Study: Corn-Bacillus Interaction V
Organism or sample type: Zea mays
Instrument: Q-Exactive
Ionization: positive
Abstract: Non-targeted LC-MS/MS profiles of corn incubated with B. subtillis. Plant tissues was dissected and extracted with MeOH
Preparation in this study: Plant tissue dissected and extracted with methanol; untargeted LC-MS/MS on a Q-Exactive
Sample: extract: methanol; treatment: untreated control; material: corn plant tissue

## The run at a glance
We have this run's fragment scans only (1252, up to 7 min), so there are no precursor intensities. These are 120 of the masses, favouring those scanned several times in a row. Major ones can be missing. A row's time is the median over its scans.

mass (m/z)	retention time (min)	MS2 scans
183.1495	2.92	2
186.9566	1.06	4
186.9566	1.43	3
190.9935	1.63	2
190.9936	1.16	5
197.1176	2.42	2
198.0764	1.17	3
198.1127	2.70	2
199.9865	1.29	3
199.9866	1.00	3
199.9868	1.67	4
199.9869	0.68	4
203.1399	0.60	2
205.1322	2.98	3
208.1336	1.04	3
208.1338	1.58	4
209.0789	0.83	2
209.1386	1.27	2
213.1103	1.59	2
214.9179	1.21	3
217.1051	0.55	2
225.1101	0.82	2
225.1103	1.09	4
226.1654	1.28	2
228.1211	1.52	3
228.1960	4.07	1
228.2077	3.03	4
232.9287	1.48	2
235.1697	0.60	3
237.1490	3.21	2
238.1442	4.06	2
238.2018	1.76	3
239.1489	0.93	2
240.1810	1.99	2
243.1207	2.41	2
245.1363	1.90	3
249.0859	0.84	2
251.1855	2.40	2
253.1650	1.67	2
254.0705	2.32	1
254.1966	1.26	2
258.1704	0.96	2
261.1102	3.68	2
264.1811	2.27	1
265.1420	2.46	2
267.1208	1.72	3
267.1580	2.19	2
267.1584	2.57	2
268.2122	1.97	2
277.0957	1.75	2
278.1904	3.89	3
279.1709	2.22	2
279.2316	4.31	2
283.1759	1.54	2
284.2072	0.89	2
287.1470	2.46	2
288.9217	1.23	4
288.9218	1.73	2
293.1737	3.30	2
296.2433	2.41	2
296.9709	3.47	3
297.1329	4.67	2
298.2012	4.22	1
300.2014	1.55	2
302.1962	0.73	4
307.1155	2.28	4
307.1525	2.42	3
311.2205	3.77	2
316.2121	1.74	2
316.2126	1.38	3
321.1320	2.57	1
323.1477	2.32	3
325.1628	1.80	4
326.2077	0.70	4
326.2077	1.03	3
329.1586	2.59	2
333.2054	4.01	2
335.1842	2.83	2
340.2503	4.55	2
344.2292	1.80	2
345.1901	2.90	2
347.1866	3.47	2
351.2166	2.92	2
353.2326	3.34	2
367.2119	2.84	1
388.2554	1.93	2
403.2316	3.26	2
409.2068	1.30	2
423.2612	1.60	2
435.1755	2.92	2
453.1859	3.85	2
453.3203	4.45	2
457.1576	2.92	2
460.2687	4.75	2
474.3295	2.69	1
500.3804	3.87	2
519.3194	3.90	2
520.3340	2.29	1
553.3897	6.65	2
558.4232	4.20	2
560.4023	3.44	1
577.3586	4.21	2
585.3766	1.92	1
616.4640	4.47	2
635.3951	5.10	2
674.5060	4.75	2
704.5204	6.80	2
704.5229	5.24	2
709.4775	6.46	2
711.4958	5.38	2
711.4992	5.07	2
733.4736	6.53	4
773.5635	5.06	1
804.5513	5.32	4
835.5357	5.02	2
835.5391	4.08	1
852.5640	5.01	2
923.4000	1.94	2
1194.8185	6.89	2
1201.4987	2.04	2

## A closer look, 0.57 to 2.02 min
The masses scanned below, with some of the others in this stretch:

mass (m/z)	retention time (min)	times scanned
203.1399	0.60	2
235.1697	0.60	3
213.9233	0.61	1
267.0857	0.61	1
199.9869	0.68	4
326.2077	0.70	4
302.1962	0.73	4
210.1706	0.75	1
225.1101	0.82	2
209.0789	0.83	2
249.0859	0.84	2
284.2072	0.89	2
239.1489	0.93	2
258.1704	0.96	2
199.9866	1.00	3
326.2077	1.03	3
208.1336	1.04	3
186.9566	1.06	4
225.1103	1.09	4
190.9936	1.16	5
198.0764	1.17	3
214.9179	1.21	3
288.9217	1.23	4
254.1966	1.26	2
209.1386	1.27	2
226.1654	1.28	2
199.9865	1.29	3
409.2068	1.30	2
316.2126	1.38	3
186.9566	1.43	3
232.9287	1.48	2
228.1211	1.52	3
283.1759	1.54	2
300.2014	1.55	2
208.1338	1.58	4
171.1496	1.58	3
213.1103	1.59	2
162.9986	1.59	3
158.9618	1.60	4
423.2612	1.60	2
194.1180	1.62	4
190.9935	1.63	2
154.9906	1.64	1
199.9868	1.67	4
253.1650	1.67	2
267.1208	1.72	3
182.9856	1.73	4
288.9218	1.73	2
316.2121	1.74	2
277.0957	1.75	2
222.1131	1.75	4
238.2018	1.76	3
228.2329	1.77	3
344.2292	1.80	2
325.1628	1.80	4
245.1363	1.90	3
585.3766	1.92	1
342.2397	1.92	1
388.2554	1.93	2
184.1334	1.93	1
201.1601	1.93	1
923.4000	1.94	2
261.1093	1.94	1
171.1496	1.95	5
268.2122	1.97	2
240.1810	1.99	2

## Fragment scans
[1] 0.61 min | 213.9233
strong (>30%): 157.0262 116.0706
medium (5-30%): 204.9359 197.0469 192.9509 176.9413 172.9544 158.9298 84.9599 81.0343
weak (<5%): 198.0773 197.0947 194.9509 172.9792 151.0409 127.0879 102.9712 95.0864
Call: Likely inorganic or metal-containing ion.

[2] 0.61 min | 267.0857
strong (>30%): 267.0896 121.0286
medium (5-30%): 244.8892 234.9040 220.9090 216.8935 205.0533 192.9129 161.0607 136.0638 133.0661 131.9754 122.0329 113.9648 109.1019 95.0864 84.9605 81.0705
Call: Likely formula C13H14O6 ([M+H]+, ion C13H15O6+).
Assigned peaks: 81.0705 C6H9+; 95.0864 C7H11+; 121.0286 C7H5O2+; 161.0607 C10H9O2+; 267.0896 precursor

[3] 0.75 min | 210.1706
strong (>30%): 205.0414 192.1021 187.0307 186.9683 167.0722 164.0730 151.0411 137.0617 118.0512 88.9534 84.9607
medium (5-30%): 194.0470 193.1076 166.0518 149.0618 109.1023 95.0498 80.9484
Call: Unknown.

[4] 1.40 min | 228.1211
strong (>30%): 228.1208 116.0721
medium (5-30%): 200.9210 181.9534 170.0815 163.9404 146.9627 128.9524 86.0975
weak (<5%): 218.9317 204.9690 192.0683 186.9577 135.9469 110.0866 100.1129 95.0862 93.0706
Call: Low-mass fragments fit 170.0815 C8H12NO3+, 100.1129 C6H14N+.

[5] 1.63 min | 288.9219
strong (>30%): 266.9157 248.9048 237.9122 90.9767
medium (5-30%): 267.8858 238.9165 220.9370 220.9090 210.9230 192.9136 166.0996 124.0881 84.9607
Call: Likely inorganic or metal-containing ion.

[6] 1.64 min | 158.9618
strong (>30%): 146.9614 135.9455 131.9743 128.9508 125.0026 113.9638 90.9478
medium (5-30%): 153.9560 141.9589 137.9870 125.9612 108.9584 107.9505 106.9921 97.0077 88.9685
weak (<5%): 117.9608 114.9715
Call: Likely salt cluster ion.

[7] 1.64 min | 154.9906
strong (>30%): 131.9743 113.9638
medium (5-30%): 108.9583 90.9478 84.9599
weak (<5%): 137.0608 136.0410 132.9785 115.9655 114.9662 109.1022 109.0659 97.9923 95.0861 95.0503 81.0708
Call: Likely inorganic or metal-containing ion.

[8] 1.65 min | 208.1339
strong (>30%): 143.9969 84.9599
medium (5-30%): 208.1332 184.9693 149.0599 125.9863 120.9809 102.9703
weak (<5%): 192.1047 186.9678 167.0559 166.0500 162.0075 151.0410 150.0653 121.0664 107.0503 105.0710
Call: Tentative composition C12H18NO2+. Much of the strong signal is not assigned to this ion.

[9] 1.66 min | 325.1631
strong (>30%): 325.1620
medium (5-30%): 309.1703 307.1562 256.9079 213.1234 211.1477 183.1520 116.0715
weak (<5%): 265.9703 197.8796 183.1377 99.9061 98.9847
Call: Tentative composition C15H26NaO6+. A better scan would help confirm this.

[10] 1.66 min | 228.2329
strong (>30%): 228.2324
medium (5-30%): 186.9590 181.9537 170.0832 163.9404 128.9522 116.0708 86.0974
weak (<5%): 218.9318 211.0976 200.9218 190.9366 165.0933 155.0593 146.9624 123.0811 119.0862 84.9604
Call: Tentative composition C14H30NO+. A better scan would help confirm this.

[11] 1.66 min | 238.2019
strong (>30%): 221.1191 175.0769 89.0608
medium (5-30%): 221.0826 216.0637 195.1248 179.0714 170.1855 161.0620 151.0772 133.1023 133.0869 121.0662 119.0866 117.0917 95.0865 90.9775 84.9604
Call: Tentative composition C11H28NO4+. This spectrum alone may not be enough to confirm it. Much of the strong signal is not assigned to this ion.

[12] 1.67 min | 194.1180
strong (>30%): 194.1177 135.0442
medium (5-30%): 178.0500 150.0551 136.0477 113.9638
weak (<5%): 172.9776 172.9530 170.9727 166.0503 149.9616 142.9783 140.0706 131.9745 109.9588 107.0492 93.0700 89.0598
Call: Likely formula C11H15NO2 ([M+H]+, ion C11H16NO2+).
Assigned peaks: 107.0492 C7H7O+; 135.0442 C8H7O2+; 150.0551 C8H8NO2+; 194.1177 precursor

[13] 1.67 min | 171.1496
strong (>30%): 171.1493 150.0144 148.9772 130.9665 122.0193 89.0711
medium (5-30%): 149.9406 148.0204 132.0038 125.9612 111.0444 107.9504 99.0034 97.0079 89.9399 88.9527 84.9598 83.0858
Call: Tentative composition C9H19N2O+. This spectrum alone may not be enough to confirm it. Much of the strong signal is not assigned to this ion.

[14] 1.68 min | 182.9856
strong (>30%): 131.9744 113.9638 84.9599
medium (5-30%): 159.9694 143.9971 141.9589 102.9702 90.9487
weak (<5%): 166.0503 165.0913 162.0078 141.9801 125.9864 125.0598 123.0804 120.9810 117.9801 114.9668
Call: Likely inorganic or metal-containing ion.

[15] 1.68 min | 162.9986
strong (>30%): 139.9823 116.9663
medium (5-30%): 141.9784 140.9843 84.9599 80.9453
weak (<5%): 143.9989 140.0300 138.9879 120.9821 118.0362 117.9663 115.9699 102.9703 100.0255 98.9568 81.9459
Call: Likely inorganic or metal-containing ion.

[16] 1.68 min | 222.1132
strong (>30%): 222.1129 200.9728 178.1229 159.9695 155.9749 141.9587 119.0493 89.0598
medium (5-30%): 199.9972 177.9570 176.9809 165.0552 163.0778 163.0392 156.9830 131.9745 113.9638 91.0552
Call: Ion formula C12H16NO3+; adduct and structure open. A better scan would help confirm this.

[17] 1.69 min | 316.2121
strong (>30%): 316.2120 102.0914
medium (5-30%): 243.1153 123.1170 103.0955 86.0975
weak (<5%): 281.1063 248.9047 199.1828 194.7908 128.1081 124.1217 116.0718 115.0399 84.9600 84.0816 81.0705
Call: Likely formula C16H29NO5 ([M+H]+, ion C16H30NO5+). Likely class: Fatty Acyls.
Possible structures for C16H29NO5 [M+H]+ (probability): COC(=O)CCC(=O)OCCN1C(C)(C)CC(O)CC1(C)C: 0.11; CC1(C)CC(OC(=O)CCCC(=O)O)CC(C)(C)N1CCO (in silico): 0.03; COC(=O)CCC(=O)OC1CC(C)(C)N(CCO)C(C)(C)C1 (in silico): 0.03; other: 0.83
Assigned peaks: 102.0914 C5H12NO+; 123.1170 C9H15+; 316.2120 precursor

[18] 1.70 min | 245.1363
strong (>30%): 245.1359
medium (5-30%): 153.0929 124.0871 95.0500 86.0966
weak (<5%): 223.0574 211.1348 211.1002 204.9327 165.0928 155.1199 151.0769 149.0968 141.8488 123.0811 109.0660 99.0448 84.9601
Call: Low-mass fragments fit 86.0966 C5H12N+.

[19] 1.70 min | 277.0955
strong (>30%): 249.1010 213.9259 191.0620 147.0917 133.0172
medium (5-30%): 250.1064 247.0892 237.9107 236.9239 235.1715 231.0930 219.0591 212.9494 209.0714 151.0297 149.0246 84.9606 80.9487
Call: Probably not a sample metabolite as such: calcium adduct ion, CaC10H21O6+. A better scan would help confirm this.

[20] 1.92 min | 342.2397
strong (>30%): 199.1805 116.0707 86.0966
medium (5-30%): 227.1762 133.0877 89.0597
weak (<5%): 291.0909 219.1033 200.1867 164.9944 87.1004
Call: Tentatively Ile-Ile-Pro, CCC(C)C(N)C(=O)NC(C(=O)N1CCCC1C(=O)O)C(C)CC or a related isomer (C17H31N3O4, [M+H]+). Likely class: Carboxylic acids and derivatives.
Possible structures for C17H31N3O4 [M+H]+ (probability): Ile-Ile-Pro, CCC(C)C(N)C(=O)NC(C(=O)N1CCCC1C(=O)O)C(C)CC: 0.25; Ile-Leu-Pro, CCC(C)C(N)C(=O)NC(CC(C)C)C(=O)N1CCCC1C(=O)O: 0.08; Leu-Ile-Pro, CCC(C)C(NC(=O)C(N)CC(C)C)C(=O)N1CCCC1C(=O)O: 0.05; Leu-Leu-Pro, CC(C)CC(N)C(=O)NC(CC(C)C)C(=O)N1CCCC1C(=O)O: 0.05; other: 0.57
Assigned peaks: 86.0966 C5H12N+; 116.0707 C5H10NO2+; 199.1805 C11H23N2O+; 227.1762 C12H23N2O2+

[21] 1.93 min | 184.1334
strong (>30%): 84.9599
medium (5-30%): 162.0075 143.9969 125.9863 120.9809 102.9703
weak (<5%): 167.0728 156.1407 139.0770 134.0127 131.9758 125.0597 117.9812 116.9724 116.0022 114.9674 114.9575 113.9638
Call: Ion formula C10H18NO2+; adduct and structure open. Another ion of the same compound would help confirm this. Much of the strong signal is not assigned to this ion.

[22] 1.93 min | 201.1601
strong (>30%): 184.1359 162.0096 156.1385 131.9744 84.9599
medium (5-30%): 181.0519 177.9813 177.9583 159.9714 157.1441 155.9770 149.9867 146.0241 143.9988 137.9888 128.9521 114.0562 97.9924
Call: Ion formula C10H21N2O2+; adduct and structure open. Much of the strong signal is not assigned to this ion.

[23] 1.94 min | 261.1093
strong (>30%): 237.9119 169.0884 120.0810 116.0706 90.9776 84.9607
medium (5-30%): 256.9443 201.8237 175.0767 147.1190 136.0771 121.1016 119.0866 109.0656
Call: Low-mass fragments fit 121.1016 C9H13+, 120.0810 C8H10N+, 116.0706 C5H10NO2+, 109.0656 C7H9O+.

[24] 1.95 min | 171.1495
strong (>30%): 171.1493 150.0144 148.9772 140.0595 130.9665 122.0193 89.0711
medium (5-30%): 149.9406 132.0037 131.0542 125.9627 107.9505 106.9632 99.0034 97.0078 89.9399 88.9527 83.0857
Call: Tentative composition C9H19N2O+. Possibly formed in the source. Much of the strong signal is not assigned to this ion.

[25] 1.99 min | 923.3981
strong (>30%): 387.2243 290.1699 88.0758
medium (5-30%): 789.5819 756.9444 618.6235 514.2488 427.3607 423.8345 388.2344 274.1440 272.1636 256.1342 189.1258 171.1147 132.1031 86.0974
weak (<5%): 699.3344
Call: Low-mass fragments fit 88.0758 C4H10NO+, 86.0974 C5H12N+.

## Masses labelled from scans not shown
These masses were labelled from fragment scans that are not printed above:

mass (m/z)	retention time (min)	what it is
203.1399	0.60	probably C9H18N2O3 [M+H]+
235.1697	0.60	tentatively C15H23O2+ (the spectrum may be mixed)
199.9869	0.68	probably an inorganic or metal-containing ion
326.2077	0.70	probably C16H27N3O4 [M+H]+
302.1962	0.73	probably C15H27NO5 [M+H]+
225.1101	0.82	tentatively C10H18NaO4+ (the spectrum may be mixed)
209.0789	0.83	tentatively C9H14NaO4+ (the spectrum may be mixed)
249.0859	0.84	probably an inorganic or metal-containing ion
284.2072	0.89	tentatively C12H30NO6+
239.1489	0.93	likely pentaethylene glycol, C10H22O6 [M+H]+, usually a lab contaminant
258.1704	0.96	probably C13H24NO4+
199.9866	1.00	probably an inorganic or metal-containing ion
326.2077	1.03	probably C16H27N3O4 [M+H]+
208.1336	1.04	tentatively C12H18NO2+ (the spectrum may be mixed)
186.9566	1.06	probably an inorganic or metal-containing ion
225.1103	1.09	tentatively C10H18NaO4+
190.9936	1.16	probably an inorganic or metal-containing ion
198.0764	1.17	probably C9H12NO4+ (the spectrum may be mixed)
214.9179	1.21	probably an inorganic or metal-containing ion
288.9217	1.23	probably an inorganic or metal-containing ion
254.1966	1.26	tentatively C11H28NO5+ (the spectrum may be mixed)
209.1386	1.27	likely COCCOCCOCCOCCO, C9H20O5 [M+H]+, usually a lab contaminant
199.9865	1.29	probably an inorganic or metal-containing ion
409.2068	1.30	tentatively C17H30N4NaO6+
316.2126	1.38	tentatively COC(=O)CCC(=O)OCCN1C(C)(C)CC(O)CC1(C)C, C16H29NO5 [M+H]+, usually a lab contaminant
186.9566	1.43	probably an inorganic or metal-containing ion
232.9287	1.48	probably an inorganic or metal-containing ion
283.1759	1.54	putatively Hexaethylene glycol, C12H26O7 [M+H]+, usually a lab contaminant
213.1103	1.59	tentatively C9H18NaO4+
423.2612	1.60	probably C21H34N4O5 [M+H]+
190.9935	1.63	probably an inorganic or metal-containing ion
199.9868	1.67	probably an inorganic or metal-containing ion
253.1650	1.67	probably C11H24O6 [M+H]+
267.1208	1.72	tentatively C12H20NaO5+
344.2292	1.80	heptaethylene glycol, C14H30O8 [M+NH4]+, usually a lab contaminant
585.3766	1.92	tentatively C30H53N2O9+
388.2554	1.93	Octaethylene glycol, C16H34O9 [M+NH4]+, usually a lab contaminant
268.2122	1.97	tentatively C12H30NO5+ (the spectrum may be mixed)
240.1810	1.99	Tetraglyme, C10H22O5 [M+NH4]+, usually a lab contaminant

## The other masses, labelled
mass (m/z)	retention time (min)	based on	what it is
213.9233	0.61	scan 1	probably an inorganic or metal-containing ion
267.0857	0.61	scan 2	probably C13H14O6 [M+H]+
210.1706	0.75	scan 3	unknown
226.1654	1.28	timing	probably [M+NH4]+ of the molecule that gives 209.1386 (likely COCCOCCOCCOCCO), usually a lab contaminant
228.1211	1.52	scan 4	unknown
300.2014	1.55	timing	probably [M+NH4]+ of the molecule that gives 283.1759 (putatively Hexaethylene glycol), usually a lab contaminant
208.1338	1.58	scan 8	tentatively C12H18NO2+ (the spectrum may be mixed)
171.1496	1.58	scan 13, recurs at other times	tentatively C9H19N2O+ (the spectrum may be mixed) (perhaps background, or a peak's tail)
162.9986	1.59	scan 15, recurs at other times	probably an inorganic or metal-containing ion (perhaps background, or a peak's tail)
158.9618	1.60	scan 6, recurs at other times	probably a salt cluster ion (perhaps background, or a peak's tail)
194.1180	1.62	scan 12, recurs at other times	probably C11H15NO2 [M+H]+ (perhaps background, or a peak's tail)
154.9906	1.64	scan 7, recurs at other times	probably an inorganic or metal-containing ion (perhaps background, or a peak's tail)
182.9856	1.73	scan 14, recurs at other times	probably an inorganic or metal-containing ion (perhaps background, or a peak's tail)
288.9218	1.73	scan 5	probably an inorganic or metal-containing ion
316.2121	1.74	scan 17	probably C16H29NO5 [M+H]+
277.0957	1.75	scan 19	probably a calcium adduct ion
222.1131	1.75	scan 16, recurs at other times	probably C12H16NO3+ (perhaps background, or a peak's tail)
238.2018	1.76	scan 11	tentatively C11H28NO4+ (the spectrum may be mixed)
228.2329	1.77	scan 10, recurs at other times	tentatively C14H30NO+ (perhaps background, or a peak's tail)
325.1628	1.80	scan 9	tentatively C15H26NaO6+
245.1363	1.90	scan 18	unknown
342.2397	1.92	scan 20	tentatively Ile-Ile-Pro or an isomer, C17H31N3O4 [M+H]+
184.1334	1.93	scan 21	probably C10H18NO2+ (the spectrum may be mixed)
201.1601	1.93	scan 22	probably C10H21N2O2+ (the spectrum may be mixed)
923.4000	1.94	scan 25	unknown
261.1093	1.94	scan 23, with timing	probably [M+K]+ of the molecule that gives 240.1810 (Tetraglyme), usually a lab contaminant
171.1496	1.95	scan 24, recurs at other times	tentatively C9H19N2O+ (the spectrum may be mixed) (perhaps background, or a peak's tail)

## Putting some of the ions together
- At 1.27 min, 2 masses probably come from one molecule, likely COCCOCCOCCOCCO (C9H20O5), usually a lab contaminant: 209.1386 [M+H]+ and 226.1654 [M+NH4]+.
- At 1.54 min, 2 masses probably come from one molecule, putatively Hexaethylene glycol (C12H26O7), usually a lab contaminant: 283.1759 [M+H]+ and 300.2014 [M+NH4]+.
- At 1.99 min, 2 masses probably come from one molecule, Tetraglyme (C10H22O5), usually a lab contaminant: 240.1810 [M+NH4]+ and 261.1093 [M+K]+.